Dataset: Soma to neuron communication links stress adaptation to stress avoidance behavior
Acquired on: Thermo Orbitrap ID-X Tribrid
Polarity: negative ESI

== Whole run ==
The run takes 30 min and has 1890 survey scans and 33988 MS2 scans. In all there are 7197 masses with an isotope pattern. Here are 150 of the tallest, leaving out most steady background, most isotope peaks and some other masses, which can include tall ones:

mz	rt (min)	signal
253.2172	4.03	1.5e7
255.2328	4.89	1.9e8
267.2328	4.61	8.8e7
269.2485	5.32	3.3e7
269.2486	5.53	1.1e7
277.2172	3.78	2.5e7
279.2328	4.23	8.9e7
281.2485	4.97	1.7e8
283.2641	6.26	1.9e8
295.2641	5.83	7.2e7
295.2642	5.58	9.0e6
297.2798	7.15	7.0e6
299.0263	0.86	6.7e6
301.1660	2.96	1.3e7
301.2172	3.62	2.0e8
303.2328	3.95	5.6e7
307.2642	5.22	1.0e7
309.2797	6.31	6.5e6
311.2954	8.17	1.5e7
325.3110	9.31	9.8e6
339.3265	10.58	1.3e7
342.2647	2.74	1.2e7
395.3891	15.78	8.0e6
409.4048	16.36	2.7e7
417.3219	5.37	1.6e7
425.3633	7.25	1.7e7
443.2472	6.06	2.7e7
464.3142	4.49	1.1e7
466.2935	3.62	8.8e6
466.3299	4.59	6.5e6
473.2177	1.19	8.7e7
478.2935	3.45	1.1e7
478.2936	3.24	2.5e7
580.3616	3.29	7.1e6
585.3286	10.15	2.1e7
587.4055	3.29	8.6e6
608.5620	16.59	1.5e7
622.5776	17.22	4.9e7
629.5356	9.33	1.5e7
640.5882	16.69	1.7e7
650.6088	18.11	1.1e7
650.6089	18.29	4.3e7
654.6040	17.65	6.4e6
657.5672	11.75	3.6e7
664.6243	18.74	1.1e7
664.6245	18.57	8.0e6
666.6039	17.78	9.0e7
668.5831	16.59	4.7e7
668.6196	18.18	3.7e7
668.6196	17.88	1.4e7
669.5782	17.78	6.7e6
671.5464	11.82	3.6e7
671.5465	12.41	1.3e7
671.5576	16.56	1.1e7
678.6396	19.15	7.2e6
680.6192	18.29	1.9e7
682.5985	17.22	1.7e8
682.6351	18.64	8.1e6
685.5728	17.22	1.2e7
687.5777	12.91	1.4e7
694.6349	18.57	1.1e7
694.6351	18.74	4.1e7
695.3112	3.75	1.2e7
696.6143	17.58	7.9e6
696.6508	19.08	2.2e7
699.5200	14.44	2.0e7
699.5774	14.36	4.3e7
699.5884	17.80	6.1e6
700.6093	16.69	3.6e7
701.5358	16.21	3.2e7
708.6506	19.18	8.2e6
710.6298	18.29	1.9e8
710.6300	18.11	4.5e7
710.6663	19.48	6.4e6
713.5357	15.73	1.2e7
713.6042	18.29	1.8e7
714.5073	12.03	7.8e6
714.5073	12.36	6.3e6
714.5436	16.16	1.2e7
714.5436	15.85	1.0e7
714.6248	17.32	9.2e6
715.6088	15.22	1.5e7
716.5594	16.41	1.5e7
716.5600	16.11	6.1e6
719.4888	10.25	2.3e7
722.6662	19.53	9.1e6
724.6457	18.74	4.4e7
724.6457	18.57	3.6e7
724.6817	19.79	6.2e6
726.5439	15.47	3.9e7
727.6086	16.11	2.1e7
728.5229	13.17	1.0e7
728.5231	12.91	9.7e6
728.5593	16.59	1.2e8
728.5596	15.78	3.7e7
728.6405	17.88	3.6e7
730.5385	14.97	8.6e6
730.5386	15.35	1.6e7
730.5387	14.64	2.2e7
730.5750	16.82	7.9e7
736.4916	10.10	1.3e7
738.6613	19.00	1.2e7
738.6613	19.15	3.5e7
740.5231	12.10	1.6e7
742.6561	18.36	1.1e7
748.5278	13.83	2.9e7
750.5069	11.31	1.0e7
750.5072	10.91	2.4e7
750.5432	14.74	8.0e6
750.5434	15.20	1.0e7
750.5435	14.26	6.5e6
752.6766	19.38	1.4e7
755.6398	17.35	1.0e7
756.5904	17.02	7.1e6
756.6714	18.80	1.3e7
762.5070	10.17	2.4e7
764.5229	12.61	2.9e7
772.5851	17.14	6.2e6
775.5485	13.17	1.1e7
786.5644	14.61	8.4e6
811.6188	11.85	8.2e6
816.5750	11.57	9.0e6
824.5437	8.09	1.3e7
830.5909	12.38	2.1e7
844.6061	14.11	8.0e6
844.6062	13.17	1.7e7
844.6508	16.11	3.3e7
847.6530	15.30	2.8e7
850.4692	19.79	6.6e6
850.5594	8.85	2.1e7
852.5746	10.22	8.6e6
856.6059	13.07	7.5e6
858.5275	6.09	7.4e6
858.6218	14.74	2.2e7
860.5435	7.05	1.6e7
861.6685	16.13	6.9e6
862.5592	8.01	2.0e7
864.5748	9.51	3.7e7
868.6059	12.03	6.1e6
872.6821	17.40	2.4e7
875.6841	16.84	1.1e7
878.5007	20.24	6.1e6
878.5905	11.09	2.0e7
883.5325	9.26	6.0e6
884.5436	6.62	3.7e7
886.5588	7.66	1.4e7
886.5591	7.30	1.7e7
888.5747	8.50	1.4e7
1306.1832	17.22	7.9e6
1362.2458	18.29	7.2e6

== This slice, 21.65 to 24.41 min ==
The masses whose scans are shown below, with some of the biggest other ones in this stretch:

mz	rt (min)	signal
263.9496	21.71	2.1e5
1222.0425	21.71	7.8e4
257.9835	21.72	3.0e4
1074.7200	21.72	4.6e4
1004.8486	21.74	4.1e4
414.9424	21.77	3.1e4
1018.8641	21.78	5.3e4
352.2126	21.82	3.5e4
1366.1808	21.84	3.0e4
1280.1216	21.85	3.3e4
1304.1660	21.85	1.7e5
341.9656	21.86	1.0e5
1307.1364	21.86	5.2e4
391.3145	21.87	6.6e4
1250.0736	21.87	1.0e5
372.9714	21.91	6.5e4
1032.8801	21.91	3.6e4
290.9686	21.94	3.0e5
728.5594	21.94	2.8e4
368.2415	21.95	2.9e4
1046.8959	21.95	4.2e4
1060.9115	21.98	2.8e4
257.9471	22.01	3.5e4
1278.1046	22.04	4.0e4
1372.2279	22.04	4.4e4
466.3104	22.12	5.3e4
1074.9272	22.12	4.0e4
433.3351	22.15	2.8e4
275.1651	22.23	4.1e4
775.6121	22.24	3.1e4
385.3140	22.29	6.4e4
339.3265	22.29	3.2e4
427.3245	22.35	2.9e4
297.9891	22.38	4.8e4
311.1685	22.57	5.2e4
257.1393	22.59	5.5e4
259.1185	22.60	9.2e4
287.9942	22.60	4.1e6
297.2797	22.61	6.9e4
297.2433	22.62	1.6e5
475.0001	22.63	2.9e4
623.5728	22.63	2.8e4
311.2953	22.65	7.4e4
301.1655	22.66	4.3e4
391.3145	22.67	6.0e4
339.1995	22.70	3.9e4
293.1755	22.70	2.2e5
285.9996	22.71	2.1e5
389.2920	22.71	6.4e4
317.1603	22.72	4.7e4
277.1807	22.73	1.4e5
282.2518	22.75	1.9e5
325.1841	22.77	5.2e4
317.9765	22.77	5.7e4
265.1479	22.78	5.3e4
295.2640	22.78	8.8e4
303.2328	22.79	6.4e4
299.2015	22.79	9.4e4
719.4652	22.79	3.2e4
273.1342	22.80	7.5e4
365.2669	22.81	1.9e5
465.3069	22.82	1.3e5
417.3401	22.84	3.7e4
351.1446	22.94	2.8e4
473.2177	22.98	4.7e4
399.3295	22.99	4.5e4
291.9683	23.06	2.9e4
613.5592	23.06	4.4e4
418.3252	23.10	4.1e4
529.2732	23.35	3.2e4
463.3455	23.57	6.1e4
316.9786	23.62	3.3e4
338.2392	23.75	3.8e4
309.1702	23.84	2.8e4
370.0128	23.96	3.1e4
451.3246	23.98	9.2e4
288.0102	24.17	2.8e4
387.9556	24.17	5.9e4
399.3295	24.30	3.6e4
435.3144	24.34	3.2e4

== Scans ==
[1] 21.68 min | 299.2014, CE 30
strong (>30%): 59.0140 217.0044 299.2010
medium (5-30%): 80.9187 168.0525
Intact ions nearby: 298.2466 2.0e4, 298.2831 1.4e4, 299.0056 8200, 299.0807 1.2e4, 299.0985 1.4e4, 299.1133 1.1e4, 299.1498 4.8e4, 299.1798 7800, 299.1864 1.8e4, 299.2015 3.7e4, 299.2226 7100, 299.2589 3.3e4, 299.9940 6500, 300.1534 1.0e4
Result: Composition C20H27O2-; not identified further. A better scan would help confirm this. The spectrum may be mixed.

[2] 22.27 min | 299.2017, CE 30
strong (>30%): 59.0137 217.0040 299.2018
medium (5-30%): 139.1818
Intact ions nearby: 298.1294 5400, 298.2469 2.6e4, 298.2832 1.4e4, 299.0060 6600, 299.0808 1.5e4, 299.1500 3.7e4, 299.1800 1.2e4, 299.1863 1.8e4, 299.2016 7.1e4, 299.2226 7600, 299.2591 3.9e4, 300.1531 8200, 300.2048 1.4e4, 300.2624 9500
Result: Ion formula probably C20H27O2-. A better scan would help confirm this. The spectrum may be mixed.

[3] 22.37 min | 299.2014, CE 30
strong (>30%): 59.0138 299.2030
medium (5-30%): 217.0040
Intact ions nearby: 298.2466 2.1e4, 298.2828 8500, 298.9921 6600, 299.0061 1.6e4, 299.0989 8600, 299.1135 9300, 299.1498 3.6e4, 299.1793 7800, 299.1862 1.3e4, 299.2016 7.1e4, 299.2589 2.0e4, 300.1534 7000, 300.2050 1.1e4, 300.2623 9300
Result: Ion formula probably C20H27O2-. A better scan would help confirm this. The spectrum may be mixed.
Fragment ions:
- m/z 299.2030 C20H27O2- precursor
- m/z 59.0138 C2H3O2-

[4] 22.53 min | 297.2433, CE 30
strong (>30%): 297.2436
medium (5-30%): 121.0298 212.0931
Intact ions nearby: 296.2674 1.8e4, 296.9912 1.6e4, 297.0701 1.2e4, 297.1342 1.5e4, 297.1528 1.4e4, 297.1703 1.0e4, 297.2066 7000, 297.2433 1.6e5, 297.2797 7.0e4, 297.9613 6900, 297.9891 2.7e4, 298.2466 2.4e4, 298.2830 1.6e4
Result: Ion formula probably C18H33O3-. A better scan would help confirm this. The spectrum may be mixed.

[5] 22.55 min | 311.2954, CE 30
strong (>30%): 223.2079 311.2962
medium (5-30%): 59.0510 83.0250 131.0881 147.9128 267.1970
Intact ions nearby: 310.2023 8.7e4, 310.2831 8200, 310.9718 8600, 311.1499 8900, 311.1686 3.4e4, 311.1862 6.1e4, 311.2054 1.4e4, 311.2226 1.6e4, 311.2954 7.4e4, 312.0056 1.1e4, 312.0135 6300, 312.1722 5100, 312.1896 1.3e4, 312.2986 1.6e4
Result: Composition C20H39O2-; not identified further. A better scan would help confirm this. The spectrum may be mixed.

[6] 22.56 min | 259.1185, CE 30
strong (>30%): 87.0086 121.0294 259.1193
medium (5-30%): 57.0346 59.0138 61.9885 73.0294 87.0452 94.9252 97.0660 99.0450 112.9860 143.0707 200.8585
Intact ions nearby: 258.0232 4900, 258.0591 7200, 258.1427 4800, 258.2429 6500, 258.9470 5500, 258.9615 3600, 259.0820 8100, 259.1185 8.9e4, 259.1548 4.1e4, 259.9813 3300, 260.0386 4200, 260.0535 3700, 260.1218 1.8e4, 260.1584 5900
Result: Composition C12H19O6-; not identified further.
Fragment ions:
- m/z 259.1193 C12H19O6- precursor
- m/z 143.0707 C7H11O3-
- m/z 121.0294 C7H5O2-
- m/z 99.0450 C5H7O2-
- m/z 97.0660 C6H9O-
- m/z 87.0452 C4H7O2-
- m/z 87.0086 C3H3O3-
- m/z 73.0294 C3H5O2-
- m/z 59.0138 C2H3O2-
- m/z 57.0346 C3H5O-

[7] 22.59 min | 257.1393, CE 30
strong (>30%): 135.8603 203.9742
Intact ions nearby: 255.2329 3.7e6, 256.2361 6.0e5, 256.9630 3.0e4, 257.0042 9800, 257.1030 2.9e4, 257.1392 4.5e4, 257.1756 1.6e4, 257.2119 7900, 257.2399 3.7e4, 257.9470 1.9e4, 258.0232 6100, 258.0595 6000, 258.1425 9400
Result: Ion formula probably C13H21O5-. A better scan would help confirm this. The spectrum may be mixed.

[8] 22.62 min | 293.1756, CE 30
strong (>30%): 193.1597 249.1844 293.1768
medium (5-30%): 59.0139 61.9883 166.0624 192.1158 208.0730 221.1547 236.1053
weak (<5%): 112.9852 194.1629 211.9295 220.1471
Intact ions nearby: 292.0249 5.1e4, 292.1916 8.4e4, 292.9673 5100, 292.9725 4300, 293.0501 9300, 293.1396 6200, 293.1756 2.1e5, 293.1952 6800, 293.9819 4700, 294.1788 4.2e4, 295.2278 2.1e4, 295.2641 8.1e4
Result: Composition C17H25O4-; not identified further.
Fragment ions:
- m/z 293.1768 C17H25O4- precursor
- m/z 236.1053 C13H16O4-•
- m/z 221.1547 C14H21O2- (C3H4O2 lost)
- m/z 193.1597 C13H21O-
- m/z 192.1158 C12H16O2-•
- m/z 59.0139 C2H3O2-

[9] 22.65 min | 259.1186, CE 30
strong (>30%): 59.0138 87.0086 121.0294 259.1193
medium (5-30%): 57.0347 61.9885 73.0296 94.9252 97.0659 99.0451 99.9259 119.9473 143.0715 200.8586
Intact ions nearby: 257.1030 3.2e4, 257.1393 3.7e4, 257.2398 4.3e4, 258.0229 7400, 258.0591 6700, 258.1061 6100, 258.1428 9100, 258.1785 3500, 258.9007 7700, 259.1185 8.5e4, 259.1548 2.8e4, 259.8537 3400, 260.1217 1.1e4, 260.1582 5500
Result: Composition C12H19O6-; not identified further.
Fragment ions:
- m/z 259.1193 C12H19O6- precursor
- m/z 143.0715 C7H11O3-
- m/z 121.0294 C7H5O2-
- m/z 99.0451 C5H7O2-
- m/z 97.0659 C6H9O-
- m/z 87.0086 C3H3O3-
- m/z 73.0296 C3H5O2-
- m/z 59.0138 C2H3O2-
- m/z 57.0347 C3H5O-

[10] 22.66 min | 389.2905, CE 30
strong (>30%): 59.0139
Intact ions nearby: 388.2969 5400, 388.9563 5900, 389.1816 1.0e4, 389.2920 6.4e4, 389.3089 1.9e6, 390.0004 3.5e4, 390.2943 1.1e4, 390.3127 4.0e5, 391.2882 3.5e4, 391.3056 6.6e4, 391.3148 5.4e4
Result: Composition C21H41O6-; not identified further.
Fragment ions:
- m/z 59.0139 C2H3O2-

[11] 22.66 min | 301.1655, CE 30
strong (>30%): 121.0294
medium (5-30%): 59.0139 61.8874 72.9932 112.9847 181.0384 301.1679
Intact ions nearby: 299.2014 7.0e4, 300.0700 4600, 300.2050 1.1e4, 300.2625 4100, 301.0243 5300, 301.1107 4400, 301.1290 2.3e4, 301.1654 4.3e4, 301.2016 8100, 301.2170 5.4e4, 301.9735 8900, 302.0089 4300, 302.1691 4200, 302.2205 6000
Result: Composition C15H25O6-; not identified further.
Fragment ions:
- m/z 301.1679 C15H25O6- precursor
- m/z 121.0294 C7H5O2-
- m/z 72.9932 C2HO3-
- m/z 59.0139 C2H3O2-

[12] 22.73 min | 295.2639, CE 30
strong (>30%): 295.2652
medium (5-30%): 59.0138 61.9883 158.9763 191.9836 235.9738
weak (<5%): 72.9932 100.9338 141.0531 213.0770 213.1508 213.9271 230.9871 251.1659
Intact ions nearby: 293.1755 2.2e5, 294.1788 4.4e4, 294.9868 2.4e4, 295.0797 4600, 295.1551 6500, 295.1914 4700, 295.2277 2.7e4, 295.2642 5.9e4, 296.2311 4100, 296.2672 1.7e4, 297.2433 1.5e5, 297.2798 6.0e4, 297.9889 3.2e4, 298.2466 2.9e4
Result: Ion formula probably C19H35O2-. The spectrum may be mixed.

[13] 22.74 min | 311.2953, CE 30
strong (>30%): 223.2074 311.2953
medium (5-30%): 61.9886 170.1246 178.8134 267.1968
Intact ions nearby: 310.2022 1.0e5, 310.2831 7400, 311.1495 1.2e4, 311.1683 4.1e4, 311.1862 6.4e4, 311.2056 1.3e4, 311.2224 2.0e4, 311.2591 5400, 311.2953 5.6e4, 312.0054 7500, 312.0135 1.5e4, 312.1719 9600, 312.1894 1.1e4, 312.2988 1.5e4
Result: Composition C20H39O2-; not identified further. The spectrum may be mixed.

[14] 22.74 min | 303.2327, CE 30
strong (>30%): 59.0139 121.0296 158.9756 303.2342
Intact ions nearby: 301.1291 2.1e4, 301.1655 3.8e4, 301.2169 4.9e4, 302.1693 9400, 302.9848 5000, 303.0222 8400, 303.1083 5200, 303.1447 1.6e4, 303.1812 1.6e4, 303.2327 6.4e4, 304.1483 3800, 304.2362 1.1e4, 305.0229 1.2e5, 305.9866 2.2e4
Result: Ion C20H31O2-, likely [M-H]- of C20H32O2; structure open.
Fragment ions:
- m/z 303.2342 C20H31O2- precursor
- m/z 121.0296 C7H5O2-
- m/z 59.0139 C2H3O2-

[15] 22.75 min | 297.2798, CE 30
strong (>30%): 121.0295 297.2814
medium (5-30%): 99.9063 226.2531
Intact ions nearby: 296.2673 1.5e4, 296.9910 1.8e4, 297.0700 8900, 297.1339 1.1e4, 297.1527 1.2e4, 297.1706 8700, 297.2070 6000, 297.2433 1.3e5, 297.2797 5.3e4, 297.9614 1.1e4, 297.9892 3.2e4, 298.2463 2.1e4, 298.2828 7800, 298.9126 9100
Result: Ion formula probably C19H37O2-. The spectrum may be mixed.

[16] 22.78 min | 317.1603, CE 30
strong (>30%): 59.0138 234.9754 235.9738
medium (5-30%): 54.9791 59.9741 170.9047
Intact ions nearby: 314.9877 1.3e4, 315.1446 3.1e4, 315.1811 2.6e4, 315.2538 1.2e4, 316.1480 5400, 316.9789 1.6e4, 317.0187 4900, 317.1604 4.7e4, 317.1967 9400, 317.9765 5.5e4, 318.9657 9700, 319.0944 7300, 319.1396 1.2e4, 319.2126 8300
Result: Ion formula probably C15H25O7-. A better scan would help confirm this. Much of the strong signal is not assigned to this ion.

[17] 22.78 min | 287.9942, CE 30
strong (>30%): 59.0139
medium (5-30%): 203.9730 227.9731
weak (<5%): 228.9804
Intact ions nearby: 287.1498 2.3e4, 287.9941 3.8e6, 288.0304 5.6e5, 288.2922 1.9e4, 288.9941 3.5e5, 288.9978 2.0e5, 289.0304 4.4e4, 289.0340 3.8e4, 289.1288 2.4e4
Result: Tentative formulas, best first: C8H8N3O5P2-, score 0.70. Top candidate: [M-H]- of C8H9N3O5P2. Under C8H8N3O5P2-: fragments: 227.9731 C6H4N3O3P2-, 203.9730 C4H4N3O3P2-, 59.0139 C2H3O2-. Neutral losses: C2H4O2 to 227.9731.

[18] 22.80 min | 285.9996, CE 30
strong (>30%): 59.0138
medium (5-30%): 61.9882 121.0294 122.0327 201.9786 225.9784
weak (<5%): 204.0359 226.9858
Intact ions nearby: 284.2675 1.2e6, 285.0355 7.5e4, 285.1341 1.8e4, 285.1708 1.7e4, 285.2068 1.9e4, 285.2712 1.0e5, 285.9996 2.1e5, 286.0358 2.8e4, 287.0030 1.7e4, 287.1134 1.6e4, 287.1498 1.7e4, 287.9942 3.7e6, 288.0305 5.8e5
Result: Tentative formulas, best first: C5H10N3O7P2-, score 0.19; C6H10ClN3O6P-, score 0.16. Neutral losses: C2H4O2 to 225.9784.

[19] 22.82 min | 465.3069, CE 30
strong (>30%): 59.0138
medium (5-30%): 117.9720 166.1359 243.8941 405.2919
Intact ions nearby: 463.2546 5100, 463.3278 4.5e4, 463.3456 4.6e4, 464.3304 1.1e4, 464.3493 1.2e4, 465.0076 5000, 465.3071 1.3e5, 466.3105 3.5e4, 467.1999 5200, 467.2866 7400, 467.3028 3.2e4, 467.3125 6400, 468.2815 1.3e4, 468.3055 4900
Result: Tentative formulas, best first: C23H45O9-, score 0.40.

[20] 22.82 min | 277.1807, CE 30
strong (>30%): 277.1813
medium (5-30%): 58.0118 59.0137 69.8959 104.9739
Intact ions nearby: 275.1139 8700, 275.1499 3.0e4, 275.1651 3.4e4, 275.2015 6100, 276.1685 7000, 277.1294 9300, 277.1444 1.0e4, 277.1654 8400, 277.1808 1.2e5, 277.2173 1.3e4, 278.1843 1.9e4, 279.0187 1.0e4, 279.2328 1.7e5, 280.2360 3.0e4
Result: Composition C17H25O3-; not identified further.

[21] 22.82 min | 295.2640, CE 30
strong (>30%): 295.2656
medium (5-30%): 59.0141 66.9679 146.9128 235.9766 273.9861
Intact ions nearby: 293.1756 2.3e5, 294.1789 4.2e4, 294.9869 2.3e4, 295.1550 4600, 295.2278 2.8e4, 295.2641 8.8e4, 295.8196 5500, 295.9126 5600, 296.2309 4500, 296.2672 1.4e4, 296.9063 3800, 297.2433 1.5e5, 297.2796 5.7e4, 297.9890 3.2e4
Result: Ion formula probably C19H35O2-. A better scan would help confirm this.

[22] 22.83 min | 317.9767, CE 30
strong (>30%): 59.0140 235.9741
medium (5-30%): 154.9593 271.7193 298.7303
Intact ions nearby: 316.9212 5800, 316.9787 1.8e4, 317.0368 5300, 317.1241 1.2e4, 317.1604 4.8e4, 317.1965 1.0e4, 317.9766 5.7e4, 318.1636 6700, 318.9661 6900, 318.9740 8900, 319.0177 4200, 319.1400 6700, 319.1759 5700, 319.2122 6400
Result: Reads as inorganic or metal-containing ion.

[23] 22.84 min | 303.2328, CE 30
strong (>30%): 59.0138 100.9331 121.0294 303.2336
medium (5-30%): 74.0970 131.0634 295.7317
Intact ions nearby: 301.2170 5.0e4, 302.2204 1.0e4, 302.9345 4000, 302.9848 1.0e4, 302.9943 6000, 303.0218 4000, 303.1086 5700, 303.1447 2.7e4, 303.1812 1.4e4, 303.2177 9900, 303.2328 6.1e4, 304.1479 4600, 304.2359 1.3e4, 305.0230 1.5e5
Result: Composition C20H31O2-; not identified further. A better scan would help confirm this. The spectrum may be mixed.

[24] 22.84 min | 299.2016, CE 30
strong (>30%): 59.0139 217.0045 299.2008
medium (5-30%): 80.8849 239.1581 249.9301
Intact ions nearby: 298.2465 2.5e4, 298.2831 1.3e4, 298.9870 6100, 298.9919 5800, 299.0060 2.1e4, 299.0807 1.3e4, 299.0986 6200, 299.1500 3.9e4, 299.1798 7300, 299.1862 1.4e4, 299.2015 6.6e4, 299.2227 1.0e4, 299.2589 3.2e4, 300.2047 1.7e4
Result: Ion formula probably C20H27O2-. A better scan would help confirm this. The spectrum may be mixed.

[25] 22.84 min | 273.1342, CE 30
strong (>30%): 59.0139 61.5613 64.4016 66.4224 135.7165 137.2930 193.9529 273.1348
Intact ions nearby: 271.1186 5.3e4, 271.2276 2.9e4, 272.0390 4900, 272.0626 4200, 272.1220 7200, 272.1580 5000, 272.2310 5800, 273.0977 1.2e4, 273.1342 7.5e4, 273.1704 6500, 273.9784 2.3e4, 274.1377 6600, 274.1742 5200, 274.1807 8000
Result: Ion formula probably C13H21O6-. A better scan would help confirm this. Much of the strong signal is not assigned to this ion.

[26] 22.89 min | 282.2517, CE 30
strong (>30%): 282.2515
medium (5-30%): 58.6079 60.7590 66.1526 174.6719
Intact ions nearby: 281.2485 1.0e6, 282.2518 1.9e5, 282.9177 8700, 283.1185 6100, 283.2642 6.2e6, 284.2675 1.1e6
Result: Ion formula probably C18H33O2-. What was isolated is the M+1 isotope of that ion.

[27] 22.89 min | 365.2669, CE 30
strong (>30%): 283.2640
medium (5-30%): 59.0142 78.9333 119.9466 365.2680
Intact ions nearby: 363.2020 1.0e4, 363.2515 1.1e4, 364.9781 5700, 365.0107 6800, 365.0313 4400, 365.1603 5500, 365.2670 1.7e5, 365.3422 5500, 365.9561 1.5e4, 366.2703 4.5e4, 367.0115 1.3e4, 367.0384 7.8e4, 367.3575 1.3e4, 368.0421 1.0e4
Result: Ion formula probably C20H38NaO4-. This ion alone may not settle the call.
Fragment ions:
- m/z 365.2680 C20H38NaO4- precursor
- m/z 283.2640 C18H35O2- (C2H3NaO2 lost)
- m/z 59.0142 C2H3O2-

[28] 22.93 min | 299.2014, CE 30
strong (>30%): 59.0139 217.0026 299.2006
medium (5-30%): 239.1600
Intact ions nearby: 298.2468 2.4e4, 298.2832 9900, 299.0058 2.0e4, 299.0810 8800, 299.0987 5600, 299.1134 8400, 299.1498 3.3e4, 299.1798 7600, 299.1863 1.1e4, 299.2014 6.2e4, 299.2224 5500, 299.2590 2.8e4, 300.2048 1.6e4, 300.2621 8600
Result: Ion formula probably C20H27O2-. A better scan would help confirm this. The spectrum may be mixed.

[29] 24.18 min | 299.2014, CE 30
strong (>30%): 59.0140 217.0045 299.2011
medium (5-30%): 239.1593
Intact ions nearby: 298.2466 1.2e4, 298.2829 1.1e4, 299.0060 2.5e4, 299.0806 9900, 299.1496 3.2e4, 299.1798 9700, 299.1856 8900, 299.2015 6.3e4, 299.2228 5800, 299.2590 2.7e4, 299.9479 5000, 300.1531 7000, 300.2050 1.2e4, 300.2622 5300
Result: Ion formula probably C20H27O2-. A better scan would help confirm this. The spectrum may be mixed.

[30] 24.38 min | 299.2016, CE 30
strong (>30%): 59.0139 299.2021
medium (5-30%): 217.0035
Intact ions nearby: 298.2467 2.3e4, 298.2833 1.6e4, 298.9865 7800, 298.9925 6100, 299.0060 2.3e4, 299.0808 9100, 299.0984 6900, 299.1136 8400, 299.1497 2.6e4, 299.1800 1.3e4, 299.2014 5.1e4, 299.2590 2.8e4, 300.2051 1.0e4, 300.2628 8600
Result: Ion formula probably C20H27O2-. A better scan would help confirm this. The spectrum may be mixed.
Fragment ions:
- m/z 299.2021 C20H27O2- precursor
- m/z 59.0139 C2H3O2-

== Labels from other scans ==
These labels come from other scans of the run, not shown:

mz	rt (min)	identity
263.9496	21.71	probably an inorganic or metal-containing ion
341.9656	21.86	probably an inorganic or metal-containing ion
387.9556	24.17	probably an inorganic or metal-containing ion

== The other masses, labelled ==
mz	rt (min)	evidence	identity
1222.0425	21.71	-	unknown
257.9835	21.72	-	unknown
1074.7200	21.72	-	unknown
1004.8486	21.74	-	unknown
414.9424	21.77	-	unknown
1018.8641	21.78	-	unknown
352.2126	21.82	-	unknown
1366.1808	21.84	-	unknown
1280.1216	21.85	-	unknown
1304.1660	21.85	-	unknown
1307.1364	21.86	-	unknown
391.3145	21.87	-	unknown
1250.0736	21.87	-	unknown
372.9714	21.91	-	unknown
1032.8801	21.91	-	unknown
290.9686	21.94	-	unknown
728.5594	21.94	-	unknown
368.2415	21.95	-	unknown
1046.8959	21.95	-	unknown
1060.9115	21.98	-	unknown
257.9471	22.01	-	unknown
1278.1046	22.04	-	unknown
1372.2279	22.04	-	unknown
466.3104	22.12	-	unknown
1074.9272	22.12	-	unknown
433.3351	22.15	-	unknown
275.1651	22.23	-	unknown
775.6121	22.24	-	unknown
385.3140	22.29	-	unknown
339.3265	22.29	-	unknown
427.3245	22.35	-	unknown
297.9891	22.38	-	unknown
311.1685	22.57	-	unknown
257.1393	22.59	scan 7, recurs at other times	tentatively C13H21O5- (the spectrum may be mixed) (perhaps background, or a peak's tail)
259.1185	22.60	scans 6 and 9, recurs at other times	C12H19O6- (perhaps background, or a peak's tail)
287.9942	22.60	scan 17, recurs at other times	unknown (perhaps background, or a peak's tail)
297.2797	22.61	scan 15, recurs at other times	tentatively C19H37O2- (the spectrum may be mixed) (perhaps background, or a peak's tail)
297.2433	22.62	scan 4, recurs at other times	tentatively C18H33O3- (the spectrum may be mixed) (perhaps background, or a peak's tail)
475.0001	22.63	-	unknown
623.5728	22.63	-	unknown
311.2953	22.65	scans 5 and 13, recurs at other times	probably C20H39O2- (the spectrum may be mixed) (perhaps background, or a peak's tail)
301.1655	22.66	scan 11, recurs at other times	C15H25O6- (perhaps background, or a peak's tail)
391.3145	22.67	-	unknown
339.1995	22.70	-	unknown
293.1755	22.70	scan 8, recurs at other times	C17H25O4- (perhaps background, or a peak's tail)
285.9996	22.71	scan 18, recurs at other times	unknown (perhaps background, or a peak's tail)
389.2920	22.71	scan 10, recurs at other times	C21H41O6- (perhaps background, or a peak's tail)
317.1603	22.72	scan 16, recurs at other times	tentatively C15H25O7- (the spectrum may be mixed) (perhaps background, or a peak's tail)
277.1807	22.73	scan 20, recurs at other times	probably C17H25O3- (perhaps background, or a peak's tail)
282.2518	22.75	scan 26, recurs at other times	perhaps an isotope peak of C18H33O2- (perhaps background, or a peak's tail)
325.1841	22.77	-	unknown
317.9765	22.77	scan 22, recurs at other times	probably an inorganic or metal-containing ion (perhaps background, or a peak's tail)
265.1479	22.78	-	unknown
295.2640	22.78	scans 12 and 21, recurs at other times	tentatively C19H35O2- (the spectrum may be mixed) (perhaps background, or a peak's tail)
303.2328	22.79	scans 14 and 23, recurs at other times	probably C20H32O2 [M-H]- (perhaps background, or a peak's tail)
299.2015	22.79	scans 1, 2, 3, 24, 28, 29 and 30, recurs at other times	probably C20H27O2- (the spectrum may be mixed) (perhaps background, or a peak's tail)
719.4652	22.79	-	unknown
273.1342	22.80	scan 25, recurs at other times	tentatively C13H21O6- (the spectrum may be mixed) (perhaps background, or a peak's tail)
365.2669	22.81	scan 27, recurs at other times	tentatively C20H38NaO4- (perhaps background, or a peak's tail)
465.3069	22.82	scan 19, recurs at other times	unknown (perhaps background, or a peak's tail)
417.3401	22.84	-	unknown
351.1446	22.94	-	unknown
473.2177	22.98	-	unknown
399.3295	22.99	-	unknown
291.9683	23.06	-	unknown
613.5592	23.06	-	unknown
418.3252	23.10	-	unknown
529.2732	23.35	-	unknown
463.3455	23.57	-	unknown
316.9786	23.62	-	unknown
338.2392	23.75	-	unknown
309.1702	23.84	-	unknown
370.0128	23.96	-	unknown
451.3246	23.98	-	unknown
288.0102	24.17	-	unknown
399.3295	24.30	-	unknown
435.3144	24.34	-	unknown